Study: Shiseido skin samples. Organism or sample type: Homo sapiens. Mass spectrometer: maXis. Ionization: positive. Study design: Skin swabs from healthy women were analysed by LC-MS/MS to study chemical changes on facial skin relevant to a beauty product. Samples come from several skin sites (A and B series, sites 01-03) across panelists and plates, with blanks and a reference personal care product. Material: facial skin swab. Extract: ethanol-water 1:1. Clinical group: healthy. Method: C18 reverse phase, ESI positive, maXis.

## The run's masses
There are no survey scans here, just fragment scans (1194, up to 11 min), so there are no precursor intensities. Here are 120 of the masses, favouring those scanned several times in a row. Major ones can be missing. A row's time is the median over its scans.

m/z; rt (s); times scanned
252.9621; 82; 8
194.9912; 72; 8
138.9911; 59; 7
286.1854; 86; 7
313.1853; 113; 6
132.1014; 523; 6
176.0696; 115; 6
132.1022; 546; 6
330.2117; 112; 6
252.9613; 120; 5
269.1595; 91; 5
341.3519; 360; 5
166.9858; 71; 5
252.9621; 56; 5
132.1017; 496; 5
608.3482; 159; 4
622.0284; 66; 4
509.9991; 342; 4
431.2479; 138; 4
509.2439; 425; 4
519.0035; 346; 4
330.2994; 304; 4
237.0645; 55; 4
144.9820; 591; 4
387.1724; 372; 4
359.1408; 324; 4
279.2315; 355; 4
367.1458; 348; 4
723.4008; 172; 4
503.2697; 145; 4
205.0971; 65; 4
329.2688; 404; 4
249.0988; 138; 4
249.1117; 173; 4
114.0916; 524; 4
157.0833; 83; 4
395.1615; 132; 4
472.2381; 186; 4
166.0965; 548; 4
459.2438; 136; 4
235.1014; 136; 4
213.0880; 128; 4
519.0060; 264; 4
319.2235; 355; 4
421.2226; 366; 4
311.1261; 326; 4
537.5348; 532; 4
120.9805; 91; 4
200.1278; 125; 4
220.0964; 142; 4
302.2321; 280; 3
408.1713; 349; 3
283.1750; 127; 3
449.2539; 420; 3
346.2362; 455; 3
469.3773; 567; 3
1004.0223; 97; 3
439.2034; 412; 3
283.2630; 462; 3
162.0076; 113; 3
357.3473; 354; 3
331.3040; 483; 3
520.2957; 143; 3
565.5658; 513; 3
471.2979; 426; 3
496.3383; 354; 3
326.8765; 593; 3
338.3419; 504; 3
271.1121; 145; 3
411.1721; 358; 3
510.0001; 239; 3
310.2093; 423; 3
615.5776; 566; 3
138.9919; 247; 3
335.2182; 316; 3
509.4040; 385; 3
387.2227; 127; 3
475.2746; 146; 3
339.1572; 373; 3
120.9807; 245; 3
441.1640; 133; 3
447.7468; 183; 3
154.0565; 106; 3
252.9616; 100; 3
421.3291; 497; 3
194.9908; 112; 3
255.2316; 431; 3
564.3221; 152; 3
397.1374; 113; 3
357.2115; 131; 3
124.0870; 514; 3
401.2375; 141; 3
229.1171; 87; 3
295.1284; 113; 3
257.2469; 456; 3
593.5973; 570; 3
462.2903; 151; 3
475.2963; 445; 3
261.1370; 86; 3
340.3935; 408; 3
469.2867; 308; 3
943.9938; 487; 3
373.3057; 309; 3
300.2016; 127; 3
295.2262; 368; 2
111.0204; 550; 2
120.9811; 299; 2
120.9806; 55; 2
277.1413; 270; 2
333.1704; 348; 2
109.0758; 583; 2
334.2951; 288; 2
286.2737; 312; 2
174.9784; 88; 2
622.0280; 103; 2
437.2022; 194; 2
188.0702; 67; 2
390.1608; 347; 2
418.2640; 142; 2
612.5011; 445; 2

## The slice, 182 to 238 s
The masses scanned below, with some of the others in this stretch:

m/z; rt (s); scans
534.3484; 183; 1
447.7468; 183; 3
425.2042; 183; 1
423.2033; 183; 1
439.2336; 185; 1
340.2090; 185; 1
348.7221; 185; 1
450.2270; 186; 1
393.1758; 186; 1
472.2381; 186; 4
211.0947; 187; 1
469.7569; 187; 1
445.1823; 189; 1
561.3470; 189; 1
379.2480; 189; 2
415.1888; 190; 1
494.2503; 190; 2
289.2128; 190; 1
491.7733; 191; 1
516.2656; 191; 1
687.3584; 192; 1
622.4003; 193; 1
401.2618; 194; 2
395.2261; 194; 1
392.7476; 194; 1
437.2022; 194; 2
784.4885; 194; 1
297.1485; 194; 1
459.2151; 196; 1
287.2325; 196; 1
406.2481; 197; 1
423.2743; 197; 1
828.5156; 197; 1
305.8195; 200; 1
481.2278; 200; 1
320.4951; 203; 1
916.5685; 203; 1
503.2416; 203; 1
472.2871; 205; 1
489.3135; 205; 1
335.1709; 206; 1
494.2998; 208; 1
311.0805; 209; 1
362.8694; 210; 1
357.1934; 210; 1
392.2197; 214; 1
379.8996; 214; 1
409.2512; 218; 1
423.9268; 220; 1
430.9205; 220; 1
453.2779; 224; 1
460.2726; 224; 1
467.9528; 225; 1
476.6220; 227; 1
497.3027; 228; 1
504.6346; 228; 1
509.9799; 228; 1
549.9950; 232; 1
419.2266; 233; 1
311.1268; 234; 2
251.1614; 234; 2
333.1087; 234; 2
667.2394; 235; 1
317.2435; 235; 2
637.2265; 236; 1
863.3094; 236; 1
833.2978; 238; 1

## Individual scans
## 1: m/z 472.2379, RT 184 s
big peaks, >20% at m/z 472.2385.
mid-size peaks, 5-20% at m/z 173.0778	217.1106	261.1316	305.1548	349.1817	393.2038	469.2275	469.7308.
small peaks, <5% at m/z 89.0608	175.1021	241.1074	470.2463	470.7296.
By mass alone: 89.0608 C4H9O2+.

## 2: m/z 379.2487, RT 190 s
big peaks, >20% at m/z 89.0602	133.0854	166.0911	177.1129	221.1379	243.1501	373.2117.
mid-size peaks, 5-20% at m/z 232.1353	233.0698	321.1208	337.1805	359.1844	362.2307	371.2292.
By mass alone: 89.0602 C4H9O2+.

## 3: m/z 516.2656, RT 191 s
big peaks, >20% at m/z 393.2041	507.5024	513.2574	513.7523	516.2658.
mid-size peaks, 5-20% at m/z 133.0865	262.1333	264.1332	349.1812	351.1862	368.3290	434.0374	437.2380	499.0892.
Ion formula probably C22H38N5O9+. This spectrum alone may not be enough to confirm it.
Assigned peaks:
133.0865 C6H13O3+
262.1333 C17H16N3+
351.1862 C13H27N4O7+
393.2041 C20H29N2O6+
437.2380 C21H33N4O6+
516.2658 C22H38N5O9+ (precursor)

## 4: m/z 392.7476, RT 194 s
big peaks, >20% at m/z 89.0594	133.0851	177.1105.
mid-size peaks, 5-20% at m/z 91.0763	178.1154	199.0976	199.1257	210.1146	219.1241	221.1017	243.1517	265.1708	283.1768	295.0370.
By mass alone: 91.0763 C4H11O2+, 89.0594 C4H9O2+.

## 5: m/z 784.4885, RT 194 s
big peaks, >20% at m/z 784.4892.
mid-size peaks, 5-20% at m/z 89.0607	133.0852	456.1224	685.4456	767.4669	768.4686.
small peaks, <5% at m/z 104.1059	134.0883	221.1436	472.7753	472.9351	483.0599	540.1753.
Ion formula probably C34H74NO18+. This scan alone may not settle the call.
Assigned peaks:
89.0607 C4H9O2+
133.0852 C6H13O3+
685.4456 C33H65O14+
767.4669 C34H71O18+
768.4686 C33H70NO18+
784.4892 C34H74NO18+ (precursor)

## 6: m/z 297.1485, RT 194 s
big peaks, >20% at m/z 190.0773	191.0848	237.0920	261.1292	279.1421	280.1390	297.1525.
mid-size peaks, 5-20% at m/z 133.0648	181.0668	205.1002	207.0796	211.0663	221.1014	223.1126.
Ion formula probably C19H21O3+.
Candidates for C19H20O3 [M+H]+, with the chance of each:
Cryptotanshinone, CC1COC2=C1C(=O)C(=O)c1c2ccc2c1CCCC2(C)C, p=0.10
acerogenin E, O=C1CCCCc2ccc(O)c(c2)-c2cc(ccc2O)CC1, p=0.03
none of these, p=0.87
Assigned peaks:
133.0648 C9H9O+
181.0668 C13H9O+
191.0848 C15H11+
205.1002 C16H13+
207.0796 C15H11O+
223.1126 C16H15O+
237.0920 C16H13O2+
261.1292 C19H17O+

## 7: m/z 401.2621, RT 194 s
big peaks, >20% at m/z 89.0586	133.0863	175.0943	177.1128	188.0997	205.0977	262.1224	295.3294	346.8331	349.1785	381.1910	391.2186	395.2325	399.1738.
By mass alone: 89.0586 C4H9O2+.

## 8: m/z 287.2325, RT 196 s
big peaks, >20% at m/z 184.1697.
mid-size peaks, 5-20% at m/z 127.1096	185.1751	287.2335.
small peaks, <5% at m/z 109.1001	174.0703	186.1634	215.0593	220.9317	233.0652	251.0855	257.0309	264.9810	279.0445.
Ion C15H31N2O3+, likely [M+H]+ of C15H30N2O3; structure open. This scan alone may not settle the call.
Candidates for C15H30N2O3 [M+H]+, with the chance of each:
carboxymethyl-dimethyl-[3-(octanoylamino)propyl]azanium, CCCCCCCC(=O)NCCC[N+](C)(C)CC(=O)[O-], p=0.38
none of these, p=0.62
Assigned peaks:
184.1697 C11H22NO+
287.2335 C15H31N2O3+ (precursor)

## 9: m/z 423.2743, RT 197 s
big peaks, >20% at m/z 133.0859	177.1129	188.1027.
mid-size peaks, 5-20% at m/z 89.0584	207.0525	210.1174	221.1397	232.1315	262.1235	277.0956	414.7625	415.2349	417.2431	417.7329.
By mass alone: 89.0584 C4H9O2+.

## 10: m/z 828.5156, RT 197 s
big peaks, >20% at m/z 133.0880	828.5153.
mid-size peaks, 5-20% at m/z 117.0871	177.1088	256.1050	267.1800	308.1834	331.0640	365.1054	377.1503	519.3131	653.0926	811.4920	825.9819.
Ion formula probably C36H78NO19+. This scan alone may not settle the call.

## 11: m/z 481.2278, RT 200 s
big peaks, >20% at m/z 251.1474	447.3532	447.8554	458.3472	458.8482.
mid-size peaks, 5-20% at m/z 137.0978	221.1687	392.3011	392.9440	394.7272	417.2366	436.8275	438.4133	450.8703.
By mass alone: 137.0978 C9H13O+.

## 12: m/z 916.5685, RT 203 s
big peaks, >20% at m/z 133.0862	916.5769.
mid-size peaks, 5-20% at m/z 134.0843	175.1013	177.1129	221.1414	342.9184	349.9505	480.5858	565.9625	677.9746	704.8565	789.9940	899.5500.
Ion formula probably C40H86NO21+.

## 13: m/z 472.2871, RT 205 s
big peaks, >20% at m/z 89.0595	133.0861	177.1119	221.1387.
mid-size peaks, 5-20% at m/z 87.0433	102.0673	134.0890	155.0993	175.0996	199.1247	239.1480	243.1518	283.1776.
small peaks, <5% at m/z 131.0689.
By mass alone: 89.0595 C4H9O2+, 87.0433 C4H7O2+.

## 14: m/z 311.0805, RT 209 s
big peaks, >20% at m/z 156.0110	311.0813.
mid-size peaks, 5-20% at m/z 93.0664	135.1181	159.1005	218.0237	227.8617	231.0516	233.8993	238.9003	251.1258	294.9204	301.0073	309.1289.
[M+H]+ of C12H14N4O4S; best candidate, uncertain: Sulfadimethoxine, COc1cc(NS(=O)(=O)c2ccc(N)cc2)nc(OC)n1.

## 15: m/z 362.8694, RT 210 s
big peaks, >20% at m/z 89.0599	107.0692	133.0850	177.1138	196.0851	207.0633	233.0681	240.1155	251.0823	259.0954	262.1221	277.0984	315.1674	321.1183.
By mass alone: 107.0692 C4H11O3+, 89.0599 C4H9O2+.

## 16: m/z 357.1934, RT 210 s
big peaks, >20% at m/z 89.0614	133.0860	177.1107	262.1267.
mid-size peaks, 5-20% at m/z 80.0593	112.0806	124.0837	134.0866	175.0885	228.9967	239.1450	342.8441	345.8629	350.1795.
By mass alone: 89.0614 C4H9O2+.

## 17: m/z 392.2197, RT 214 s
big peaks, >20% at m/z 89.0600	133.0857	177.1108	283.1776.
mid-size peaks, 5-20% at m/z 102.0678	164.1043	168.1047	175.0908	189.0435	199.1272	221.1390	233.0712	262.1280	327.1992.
By mass alone: 89.0600 C4H9O2+.

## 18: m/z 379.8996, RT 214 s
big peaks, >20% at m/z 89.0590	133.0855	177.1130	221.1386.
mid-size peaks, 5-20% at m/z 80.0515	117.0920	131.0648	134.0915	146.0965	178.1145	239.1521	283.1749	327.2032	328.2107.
By mass alone: 89.0590 C4H9O2+, 80.0515 C5H6N+.

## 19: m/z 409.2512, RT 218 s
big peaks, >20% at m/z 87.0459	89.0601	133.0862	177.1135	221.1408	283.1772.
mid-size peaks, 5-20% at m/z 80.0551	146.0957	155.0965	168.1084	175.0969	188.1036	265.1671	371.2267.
By mass alone: 89.0601 C4H9O2+, 87.0459 C4H7O2+.

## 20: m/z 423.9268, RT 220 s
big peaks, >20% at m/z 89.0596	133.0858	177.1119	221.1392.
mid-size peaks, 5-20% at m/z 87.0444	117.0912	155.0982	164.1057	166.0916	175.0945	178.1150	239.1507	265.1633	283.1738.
By mass alone: 89.0596 C4H9O2+, 87.0444 C4H7O2+.

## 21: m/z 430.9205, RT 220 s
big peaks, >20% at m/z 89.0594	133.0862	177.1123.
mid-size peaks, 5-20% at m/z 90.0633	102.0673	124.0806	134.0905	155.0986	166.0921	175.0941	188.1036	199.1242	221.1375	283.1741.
By mass alone: 89.0594 C4H9O2+.

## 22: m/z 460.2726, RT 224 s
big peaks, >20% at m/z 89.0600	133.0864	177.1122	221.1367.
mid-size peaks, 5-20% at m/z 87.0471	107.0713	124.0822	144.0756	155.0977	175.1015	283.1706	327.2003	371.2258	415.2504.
[M+NH4]+ of C19H38O11; best candidate, uncertain: O=C(O)CCOCCOCCOCCOCCOCCOCCOCCOCCO.
Candidates for C19H38O11 [M+NH4]+, with the chance of each:
O=C(O)CCOCCOCCOCCOCCOCCOCCOCCOCCO, p=0.52
COC(=O)COCCOCCOCCOCCOCCOCCOCCOCCO, p=0.06
none of these, p=0.42
Assigned peaks:
89.0600 C4H9O2+
107.0713 C4H11O3+
133.0864 C6H13O3+
177.1122 C8H17O4+
221.1367 C10H21O5+
327.2003 C14H31O8+
371.2258 C16H35O9+
415.2504 C18H39O10+

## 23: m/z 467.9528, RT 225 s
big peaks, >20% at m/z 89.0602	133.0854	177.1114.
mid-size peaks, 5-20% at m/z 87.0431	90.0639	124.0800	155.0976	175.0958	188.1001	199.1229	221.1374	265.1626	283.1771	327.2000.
By mass alone: 89.0602 C4H9O2+, 87.0431 C4H7O2+.

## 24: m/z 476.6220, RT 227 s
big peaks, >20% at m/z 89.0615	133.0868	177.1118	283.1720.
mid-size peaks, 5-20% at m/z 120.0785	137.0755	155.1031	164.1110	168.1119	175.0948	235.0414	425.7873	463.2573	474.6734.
By mass alone: 89.0615 C4H9O2+.

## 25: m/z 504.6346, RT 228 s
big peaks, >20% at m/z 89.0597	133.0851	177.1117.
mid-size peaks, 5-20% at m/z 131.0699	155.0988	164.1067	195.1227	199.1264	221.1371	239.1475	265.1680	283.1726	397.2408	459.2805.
By mass alone: 89.0597 C4H9O2+.

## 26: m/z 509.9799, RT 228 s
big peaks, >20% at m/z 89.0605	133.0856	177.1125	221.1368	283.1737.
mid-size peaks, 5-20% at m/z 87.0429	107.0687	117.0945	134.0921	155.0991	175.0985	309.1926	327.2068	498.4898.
By mass alone: 107.0687 C4H11O3+, 89.0605 C4H9O2+, 87.0429 C4H7O2+.

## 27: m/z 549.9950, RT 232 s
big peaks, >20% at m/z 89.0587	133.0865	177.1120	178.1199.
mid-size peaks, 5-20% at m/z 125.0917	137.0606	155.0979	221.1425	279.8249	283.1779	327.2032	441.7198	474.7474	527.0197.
By mass alone: 89.0587 C4H9O2+.

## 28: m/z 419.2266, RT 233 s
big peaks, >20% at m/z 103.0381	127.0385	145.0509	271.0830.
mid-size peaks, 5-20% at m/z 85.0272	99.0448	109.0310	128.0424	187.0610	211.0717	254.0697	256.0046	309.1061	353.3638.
Ion formula probably C20H35O9+.
Candidates, with the chance of each:
CCCCCC(CC)OC1OC(COC(=O)CC(C)(O)CC(=O)O)C(O)C(O)C1O as [M+H-H2O]+, p=0.20
CCCCCCCCOC1OC(COC(C)=O)C(OC(C)=O)C(OC(C)=O)C1O as [M+H]+, p=0.03
none of these, p=0.77
Assigned peaks:
85.0272 C4H5O2+
99.0448 C5H7O2+
103.0381 C4H7O3+
127.0385 C6H7O3+
145.0509 C6H9O4+
187.0610 C8H11O5+

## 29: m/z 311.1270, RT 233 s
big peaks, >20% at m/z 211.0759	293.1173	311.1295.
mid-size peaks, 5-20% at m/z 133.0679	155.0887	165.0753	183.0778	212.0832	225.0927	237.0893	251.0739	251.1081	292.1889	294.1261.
Ion C19H19O4+, likely [M+H]+ of C19H18O4; structure open.
Candidates for C19H18O4 [M+H]+, with the chance of each:
O=C1CCc2ccc(O)c(c2)-c2cc(ccc2O)CCC(=O)C1 (in silico), p=0.07
O=C1C=CC(O)Cc2ccc(O)c(c2)-c2cc(ccc2O)CC1, p=0.06
none of these, p=0.87
Assigned peaks:
211.0759 C14H11O2+
225.0927 C15H13O2+
237.0893 C16H13O2+
251.1081 C17H15O2+
293.1173 C19H17O3+
311.1295 C19H19O4+ (precursor)

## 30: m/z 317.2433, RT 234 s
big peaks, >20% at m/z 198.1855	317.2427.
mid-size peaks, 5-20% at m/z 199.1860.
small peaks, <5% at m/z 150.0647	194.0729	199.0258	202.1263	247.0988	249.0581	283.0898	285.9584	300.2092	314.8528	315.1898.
Ion formula probably C16H33N2O4+. This scan alone may not settle the call.
Assigned peaks:
198.1855 C12H24NO+
317.2427 C16H33N2O4+ (precursor)

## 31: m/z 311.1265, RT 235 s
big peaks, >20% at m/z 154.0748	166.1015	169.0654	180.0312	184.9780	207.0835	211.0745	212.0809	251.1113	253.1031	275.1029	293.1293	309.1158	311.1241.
Ion formula C19H19O4+; adduct and structure open. This scan alone may not settle the call. Some main peaks are unassigned, so the spectrum may be mixed.

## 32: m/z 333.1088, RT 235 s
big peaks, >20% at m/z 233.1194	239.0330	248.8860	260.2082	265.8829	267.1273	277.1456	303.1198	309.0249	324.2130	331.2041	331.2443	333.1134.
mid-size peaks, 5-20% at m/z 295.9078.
Appears at about the same time as scan 29, and together they fit one molecule, C19H18O4, as [M+H]+ there and [M+Na]+ here. So this ion is probably C19H18NaO4+.

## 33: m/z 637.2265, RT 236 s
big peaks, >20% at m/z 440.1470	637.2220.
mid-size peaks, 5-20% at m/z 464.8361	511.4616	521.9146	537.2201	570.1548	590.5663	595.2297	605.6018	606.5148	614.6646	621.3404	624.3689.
Ion formula probably C32H38NaO12+. This scan alone may not settle the call.

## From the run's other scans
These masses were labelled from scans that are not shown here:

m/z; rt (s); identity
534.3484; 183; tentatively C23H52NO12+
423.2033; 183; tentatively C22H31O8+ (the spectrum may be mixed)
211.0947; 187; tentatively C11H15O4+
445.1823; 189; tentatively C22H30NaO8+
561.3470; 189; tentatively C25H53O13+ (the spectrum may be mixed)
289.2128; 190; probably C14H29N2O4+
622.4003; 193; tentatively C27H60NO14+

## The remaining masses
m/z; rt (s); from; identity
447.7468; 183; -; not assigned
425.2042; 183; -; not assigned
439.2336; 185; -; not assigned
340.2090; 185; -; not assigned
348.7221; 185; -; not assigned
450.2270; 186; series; likely an ethoxylated polymer, one of a series with steps of C2H4O
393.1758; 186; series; likely an ethoxylated polymer, one of a series with steps of C2H4O
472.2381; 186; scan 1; not assigned
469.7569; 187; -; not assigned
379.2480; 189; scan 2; not assigned
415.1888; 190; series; likely an ethoxylated polymer, one of a series with steps of C2H4O
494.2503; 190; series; likely an ethoxylated polymer, one of a series with steps of C2H4O
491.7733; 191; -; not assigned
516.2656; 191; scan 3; tentatively C22H38N5O9+
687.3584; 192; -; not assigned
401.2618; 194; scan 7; not assigned
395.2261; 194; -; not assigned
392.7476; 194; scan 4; not assigned
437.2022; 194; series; likely an ethoxylated polymer, one of a series with steps of C2H4O
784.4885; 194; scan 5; tentatively C34H74NO18+
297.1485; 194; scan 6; tentatively C19H21O3+
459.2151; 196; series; likely an ethoxylated polymer, one of a series with steps of C2H4O
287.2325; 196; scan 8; probably C15H30N2O3 [M+H]+
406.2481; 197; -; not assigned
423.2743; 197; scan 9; not assigned
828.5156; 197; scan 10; tentatively C36H78NO19+
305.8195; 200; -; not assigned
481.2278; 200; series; likely an ethoxylated polymer, one of a series with steps of C2H4O
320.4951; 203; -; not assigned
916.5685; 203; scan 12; tentatively C40H86NO21+
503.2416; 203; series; likely an ethoxylated polymer, one of a series with steps of C2H4O
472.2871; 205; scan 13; not assigned
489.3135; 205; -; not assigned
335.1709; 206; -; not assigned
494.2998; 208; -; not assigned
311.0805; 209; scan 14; tentatively Sulfadimethoxine, C12H14N4O4S [M+H]+, often an added standard
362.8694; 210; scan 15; not assigned
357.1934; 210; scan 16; not assigned
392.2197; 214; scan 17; not assigned
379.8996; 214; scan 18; not assigned
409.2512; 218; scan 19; not assigned
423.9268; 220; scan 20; not assigned
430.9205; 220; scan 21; not assigned
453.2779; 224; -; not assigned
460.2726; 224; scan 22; tentatively O=C(O)CCOCCOCCOCCOCCOCCOCCOCCOCCO, C19H38O11 [M+NH4]+, usually a lab contaminant
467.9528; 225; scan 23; not assigned
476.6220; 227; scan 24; not assigned
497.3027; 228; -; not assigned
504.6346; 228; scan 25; not assigned
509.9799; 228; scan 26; not assigned
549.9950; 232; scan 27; not assigned
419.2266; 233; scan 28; tentatively C20H35O9+
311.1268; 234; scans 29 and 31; probably C19H18O4 [M+H]+
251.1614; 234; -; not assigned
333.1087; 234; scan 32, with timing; probably [M+Na]+ of the molecule that gives 311.1268 (C19H18O4)
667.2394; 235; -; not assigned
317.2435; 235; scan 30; tentatively C16H33N2O4+
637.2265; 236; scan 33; tentatively C32H38NaO12+
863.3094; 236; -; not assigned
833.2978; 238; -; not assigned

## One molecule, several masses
- At 234 s, 2 masses probably come from one molecule, C19H18O4: 311.1268 [M+H]+ and 333.1087 [M+Na]+.